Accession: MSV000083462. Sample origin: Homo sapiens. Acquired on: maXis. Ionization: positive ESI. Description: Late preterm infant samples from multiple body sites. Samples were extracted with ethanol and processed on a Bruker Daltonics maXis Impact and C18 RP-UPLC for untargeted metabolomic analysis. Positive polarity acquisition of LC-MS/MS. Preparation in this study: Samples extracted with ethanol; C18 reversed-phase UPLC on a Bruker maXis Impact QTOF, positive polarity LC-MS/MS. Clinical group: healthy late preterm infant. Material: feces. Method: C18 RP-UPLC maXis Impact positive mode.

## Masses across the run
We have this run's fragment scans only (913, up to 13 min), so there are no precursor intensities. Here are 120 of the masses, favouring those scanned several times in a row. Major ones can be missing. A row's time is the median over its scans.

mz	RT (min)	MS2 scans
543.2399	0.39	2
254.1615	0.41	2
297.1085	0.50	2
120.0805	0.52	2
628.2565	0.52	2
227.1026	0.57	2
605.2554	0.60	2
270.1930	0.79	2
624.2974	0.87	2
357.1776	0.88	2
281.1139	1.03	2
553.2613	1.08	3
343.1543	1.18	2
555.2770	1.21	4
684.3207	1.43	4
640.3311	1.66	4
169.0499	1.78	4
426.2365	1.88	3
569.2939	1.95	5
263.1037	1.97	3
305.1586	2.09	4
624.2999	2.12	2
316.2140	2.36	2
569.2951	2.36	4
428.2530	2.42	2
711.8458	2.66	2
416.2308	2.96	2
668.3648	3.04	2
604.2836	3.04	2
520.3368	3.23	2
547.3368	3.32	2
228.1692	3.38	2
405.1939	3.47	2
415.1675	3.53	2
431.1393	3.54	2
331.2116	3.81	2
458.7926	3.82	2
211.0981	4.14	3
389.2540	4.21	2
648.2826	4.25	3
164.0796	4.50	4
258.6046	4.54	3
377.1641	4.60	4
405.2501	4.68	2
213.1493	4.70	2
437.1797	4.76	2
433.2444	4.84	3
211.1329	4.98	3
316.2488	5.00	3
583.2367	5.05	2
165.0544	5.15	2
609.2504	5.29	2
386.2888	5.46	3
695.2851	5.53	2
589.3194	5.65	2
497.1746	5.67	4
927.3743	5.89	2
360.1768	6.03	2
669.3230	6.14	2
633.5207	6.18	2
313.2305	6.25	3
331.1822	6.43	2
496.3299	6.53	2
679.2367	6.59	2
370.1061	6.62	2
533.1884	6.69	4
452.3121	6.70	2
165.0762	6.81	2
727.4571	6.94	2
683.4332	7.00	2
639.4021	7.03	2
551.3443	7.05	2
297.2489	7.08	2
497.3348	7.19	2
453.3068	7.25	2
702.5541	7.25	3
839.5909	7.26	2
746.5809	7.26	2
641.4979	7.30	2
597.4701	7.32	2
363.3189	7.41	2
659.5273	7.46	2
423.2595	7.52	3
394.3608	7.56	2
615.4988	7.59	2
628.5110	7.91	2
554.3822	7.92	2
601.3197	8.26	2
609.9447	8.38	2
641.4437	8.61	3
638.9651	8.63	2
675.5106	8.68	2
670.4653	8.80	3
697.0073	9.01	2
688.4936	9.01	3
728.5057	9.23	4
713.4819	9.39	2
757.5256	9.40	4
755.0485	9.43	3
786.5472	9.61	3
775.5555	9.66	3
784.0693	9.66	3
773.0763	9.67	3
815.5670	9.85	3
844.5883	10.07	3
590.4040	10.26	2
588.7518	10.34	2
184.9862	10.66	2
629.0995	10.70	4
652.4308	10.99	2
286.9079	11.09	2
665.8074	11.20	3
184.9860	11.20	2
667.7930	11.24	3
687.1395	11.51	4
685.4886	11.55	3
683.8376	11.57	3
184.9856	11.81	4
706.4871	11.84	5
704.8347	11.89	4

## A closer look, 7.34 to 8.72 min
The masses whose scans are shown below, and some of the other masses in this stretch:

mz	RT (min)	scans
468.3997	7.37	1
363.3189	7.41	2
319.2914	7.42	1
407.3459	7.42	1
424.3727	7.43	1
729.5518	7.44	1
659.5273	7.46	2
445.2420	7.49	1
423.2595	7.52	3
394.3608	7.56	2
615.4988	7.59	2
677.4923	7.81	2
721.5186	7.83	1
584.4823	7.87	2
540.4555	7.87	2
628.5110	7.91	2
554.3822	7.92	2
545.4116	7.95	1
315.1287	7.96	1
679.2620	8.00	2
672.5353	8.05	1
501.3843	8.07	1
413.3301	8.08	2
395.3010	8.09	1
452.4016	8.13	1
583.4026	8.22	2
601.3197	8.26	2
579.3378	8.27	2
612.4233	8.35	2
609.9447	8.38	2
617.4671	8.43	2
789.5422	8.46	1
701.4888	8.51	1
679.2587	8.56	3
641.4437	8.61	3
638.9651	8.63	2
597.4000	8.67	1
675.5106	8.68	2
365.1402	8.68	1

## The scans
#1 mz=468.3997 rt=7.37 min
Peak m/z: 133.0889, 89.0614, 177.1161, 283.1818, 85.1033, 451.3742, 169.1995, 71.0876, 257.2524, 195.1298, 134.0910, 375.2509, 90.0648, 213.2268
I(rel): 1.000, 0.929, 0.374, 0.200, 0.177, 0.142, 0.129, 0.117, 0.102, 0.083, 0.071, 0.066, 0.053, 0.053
Neutral losses: NH3 to 451.3742. Low-mass fragments fit 89.0614 C4H9O2+.

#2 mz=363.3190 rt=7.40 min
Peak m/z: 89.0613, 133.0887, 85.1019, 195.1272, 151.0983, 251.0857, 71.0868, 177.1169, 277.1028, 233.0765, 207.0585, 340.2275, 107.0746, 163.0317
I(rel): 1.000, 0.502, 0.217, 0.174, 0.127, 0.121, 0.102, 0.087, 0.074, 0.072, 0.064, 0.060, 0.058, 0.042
Low-mass fragments fit 89.0613 C4H9O2+, 85.1019 C6H13+, 71.0868 C5H11+.

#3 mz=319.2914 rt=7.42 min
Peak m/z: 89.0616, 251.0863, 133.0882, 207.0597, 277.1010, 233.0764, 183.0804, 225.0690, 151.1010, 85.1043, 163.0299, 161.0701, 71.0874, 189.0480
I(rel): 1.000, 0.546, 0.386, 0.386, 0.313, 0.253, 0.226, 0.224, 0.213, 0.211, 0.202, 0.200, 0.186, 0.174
Low-mass fragments fit 89.0616 C4H9O2+, 71.0874 C5H11+.

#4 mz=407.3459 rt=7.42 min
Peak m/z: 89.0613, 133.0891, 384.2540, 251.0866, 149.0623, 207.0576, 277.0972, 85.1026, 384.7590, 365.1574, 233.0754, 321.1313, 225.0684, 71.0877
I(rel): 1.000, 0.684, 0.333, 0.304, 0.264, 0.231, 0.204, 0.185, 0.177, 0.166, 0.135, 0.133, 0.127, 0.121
Low-mass fragments fit 89.0613 C4H9O2+, 85.1026 C6H13+.

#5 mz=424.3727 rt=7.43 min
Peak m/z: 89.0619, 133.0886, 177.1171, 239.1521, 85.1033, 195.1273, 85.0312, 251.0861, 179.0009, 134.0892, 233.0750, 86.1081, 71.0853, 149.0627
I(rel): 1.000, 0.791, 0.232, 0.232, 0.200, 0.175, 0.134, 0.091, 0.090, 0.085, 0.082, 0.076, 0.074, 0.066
Low-mass fragments fit 71.0853 C5H11+.

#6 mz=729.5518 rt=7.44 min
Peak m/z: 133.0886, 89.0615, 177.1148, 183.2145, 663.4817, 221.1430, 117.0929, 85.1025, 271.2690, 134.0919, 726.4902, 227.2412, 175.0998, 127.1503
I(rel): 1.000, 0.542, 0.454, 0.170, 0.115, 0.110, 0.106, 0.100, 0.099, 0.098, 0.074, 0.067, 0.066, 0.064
Low-mass fragments fit 117.0929 C6H13O2+, 89.0615 C4H9O2+, 85.1025 C6H13+.

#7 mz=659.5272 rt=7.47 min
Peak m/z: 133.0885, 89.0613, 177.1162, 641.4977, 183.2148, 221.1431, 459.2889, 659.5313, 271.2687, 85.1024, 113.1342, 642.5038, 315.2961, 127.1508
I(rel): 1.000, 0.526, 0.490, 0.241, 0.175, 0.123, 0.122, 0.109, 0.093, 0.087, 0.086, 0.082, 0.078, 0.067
Best ion formula, uncertain: C39H72NaO6+. The call may need more than this one scan. Much of the strong signal is not assigned to this ion.

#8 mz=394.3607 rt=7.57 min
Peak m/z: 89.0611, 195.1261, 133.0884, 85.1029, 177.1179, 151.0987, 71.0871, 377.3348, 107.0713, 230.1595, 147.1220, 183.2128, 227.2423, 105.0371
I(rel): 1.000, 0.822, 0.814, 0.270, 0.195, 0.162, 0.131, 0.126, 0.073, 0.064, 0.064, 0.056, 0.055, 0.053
Neutral losses: NH3 to 377.3348. Low-mass fragments fit 89.0611 C4H9O2+, 85.1029 C6H13+, 71.0871 C5H11+.

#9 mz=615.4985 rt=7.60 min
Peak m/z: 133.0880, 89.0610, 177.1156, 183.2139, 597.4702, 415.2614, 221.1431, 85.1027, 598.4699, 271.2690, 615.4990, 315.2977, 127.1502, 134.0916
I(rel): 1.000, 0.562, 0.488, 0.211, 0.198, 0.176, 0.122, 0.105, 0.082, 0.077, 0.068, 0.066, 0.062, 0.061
Low-mass fragments fit 127.1502 C9H19+, 89.0610 C4H9O2+, 85.1027 C6H13+.

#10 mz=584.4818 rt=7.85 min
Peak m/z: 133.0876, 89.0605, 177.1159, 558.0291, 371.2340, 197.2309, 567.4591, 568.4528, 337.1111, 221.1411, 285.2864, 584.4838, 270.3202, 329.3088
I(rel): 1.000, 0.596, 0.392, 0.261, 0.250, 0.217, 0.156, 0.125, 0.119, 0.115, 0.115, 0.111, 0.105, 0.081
Best ion formula, uncertain: C30H66NO9+. This scan alone may not settle the call. Confidence 0.87.
Peak assignments: 89.0605 C4H9O2+; 133.0876 C6H13O3+

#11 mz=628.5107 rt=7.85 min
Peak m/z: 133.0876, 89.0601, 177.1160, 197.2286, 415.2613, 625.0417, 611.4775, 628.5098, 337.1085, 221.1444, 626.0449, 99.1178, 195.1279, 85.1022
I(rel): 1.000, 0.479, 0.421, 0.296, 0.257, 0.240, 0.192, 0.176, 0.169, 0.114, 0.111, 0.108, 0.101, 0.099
Neutral losses: NH3 to 611.4775. Low-mass fragments fit 99.1178 C7H15+, 89.0601 C4H9O2+, 85.1022 C6H13+.

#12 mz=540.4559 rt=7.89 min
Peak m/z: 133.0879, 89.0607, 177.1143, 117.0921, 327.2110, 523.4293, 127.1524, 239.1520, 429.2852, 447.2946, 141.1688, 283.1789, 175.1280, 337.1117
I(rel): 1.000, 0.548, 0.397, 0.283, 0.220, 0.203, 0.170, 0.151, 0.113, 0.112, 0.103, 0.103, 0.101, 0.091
Best ion formula, uncertain: C28H62NO8+. This scan alone may not settle the call. Confidence 0.73.
Peak assignments: 117.0921 C6H13O2+

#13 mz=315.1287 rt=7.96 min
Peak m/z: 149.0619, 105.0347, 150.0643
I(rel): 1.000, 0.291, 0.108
[M+H]+ of C18H18O5; probably Diethylene glycol dibenzoate, O=C(OCCOCCOC(=O)c1ccccc1)c1ccccc1 or a near isomer. Confidence 0.89.
Peak assignments: 105.0347 C7H5O+; 149.0619 C9H9O2+ (C9H10O3 lost)
Chance of each structure for C18H18O5 [M+H]+: Diethylene glycol dibenzoate, O=C(OCCOCCOC(=O)c1ccccc1)c1ccccc1 (45%); other (55%)

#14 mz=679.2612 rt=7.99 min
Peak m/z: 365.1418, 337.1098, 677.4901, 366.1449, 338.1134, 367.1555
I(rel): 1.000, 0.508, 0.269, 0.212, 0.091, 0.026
Candidate ion formulas, none certain: C33H43O15+, score 0.26.

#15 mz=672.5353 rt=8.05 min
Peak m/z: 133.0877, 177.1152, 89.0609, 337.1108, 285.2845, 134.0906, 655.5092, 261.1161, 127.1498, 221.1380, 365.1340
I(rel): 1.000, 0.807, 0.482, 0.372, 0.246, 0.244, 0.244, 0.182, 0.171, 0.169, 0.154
Best ion formula, uncertain: C34H74NO11+. This scan alone may not settle the call. Confidence 0.68.
Peak assignments: 89.0609 C4H9O2+; 127.1498 C9H19+; 133.0877 C6H13O3+; 221.1380 C10H21O5+

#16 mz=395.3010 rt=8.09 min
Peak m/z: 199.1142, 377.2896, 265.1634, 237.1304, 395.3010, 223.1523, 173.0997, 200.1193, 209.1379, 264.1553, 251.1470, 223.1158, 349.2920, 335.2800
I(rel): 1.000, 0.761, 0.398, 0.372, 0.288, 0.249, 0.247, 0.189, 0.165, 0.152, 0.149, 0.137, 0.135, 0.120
Neutral losses: H2O to 377.2896, CH2O2 to 349.2920, C2H4O2 to 335.2800.

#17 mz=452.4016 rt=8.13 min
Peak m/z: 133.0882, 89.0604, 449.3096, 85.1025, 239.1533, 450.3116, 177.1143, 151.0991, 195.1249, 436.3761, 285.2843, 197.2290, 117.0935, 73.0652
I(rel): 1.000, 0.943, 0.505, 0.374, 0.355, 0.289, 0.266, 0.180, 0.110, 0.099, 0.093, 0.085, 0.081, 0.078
Best ion formula, uncertain: C24H54NO6+. This scan alone may not settle the call. Confidence 0.60.
Peak assignments: 73.0652 C4H9O+; 85.1025 C6H13+; 195.1249 C8H19O5+; 197.2290 C14H29+

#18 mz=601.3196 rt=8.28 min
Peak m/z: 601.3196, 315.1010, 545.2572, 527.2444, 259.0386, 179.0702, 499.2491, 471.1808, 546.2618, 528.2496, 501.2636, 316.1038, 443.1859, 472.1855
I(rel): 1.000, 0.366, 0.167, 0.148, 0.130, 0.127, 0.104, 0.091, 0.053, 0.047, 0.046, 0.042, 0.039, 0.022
Best ion formula, uncertain: C28H51NaO10P+. This scan alone may not settle the call.

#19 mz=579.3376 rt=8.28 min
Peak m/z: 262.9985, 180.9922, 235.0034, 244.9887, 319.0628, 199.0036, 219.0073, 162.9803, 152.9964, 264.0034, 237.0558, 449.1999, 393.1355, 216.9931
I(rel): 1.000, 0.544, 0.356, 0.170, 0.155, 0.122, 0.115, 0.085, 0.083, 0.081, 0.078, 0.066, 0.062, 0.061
Best ion formula, uncertain: C28H52O10P+. This scan alone may not settle the call.

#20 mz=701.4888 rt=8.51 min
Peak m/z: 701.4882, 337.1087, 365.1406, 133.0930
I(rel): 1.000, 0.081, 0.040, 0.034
Best ion formula, uncertain: C36H70NaO11+. This scan alone may not settle the call.

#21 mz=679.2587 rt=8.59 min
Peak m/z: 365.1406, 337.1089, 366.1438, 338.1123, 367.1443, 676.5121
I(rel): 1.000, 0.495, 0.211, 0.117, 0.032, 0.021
Candidate ion formulas, none certain: C31H44NaO15+, score 0.09.

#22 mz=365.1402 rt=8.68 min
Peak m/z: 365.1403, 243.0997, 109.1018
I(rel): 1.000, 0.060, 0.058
Best ion formula, uncertain: C20H22NaO5+. This scan alone may not settle the call. Confidence 0.89.
Peak assignments: 109.1018 C8H13+; 365.1403 C20H22NaO5+ (precursor)

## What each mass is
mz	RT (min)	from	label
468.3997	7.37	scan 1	unknown
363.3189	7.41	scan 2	unknown
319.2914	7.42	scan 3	unknown
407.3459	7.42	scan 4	unknown
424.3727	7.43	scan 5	unknown
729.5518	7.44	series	likely a PEG-type polymer or detergent, one of a series 44.026 Da apart in neutral mass
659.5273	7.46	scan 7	tentatively C39H72NaO6+ (the spectrum may be mixed)
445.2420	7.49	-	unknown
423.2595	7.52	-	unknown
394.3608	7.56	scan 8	unknown
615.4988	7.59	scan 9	unknown
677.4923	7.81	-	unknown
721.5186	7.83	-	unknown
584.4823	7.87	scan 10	tentatively C30H66NO9+
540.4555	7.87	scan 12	tentatively C28H62NO8+
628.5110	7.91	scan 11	unknown
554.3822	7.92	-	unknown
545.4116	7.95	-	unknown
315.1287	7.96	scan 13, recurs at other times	likely Diethylene glycol dibenzoate or an isomer, C18H18O5 [M+H]+, usually a lab contaminant (perhaps background, or a peak's tail)
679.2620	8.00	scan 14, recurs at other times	unknown (perhaps background, or a peak's tail)
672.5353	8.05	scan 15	tentatively C34H74NO11+
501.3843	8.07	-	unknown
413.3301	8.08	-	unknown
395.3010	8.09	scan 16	unknown
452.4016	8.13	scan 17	tentatively C24H54NO6+
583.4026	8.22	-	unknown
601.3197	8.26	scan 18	tentatively C28H51NaO10P+
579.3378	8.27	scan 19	tentatively C28H52O10P+
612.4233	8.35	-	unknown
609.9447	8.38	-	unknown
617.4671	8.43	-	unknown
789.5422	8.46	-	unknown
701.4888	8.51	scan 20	tentatively C36H70NaO11+
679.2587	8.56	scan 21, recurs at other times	unknown (perhaps background, or a peak's tail)
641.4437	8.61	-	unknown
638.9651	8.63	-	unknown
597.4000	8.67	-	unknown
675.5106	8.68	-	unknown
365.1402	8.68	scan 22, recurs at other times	tentatively C20H22NaO5+ (perhaps background, or a peak's tail)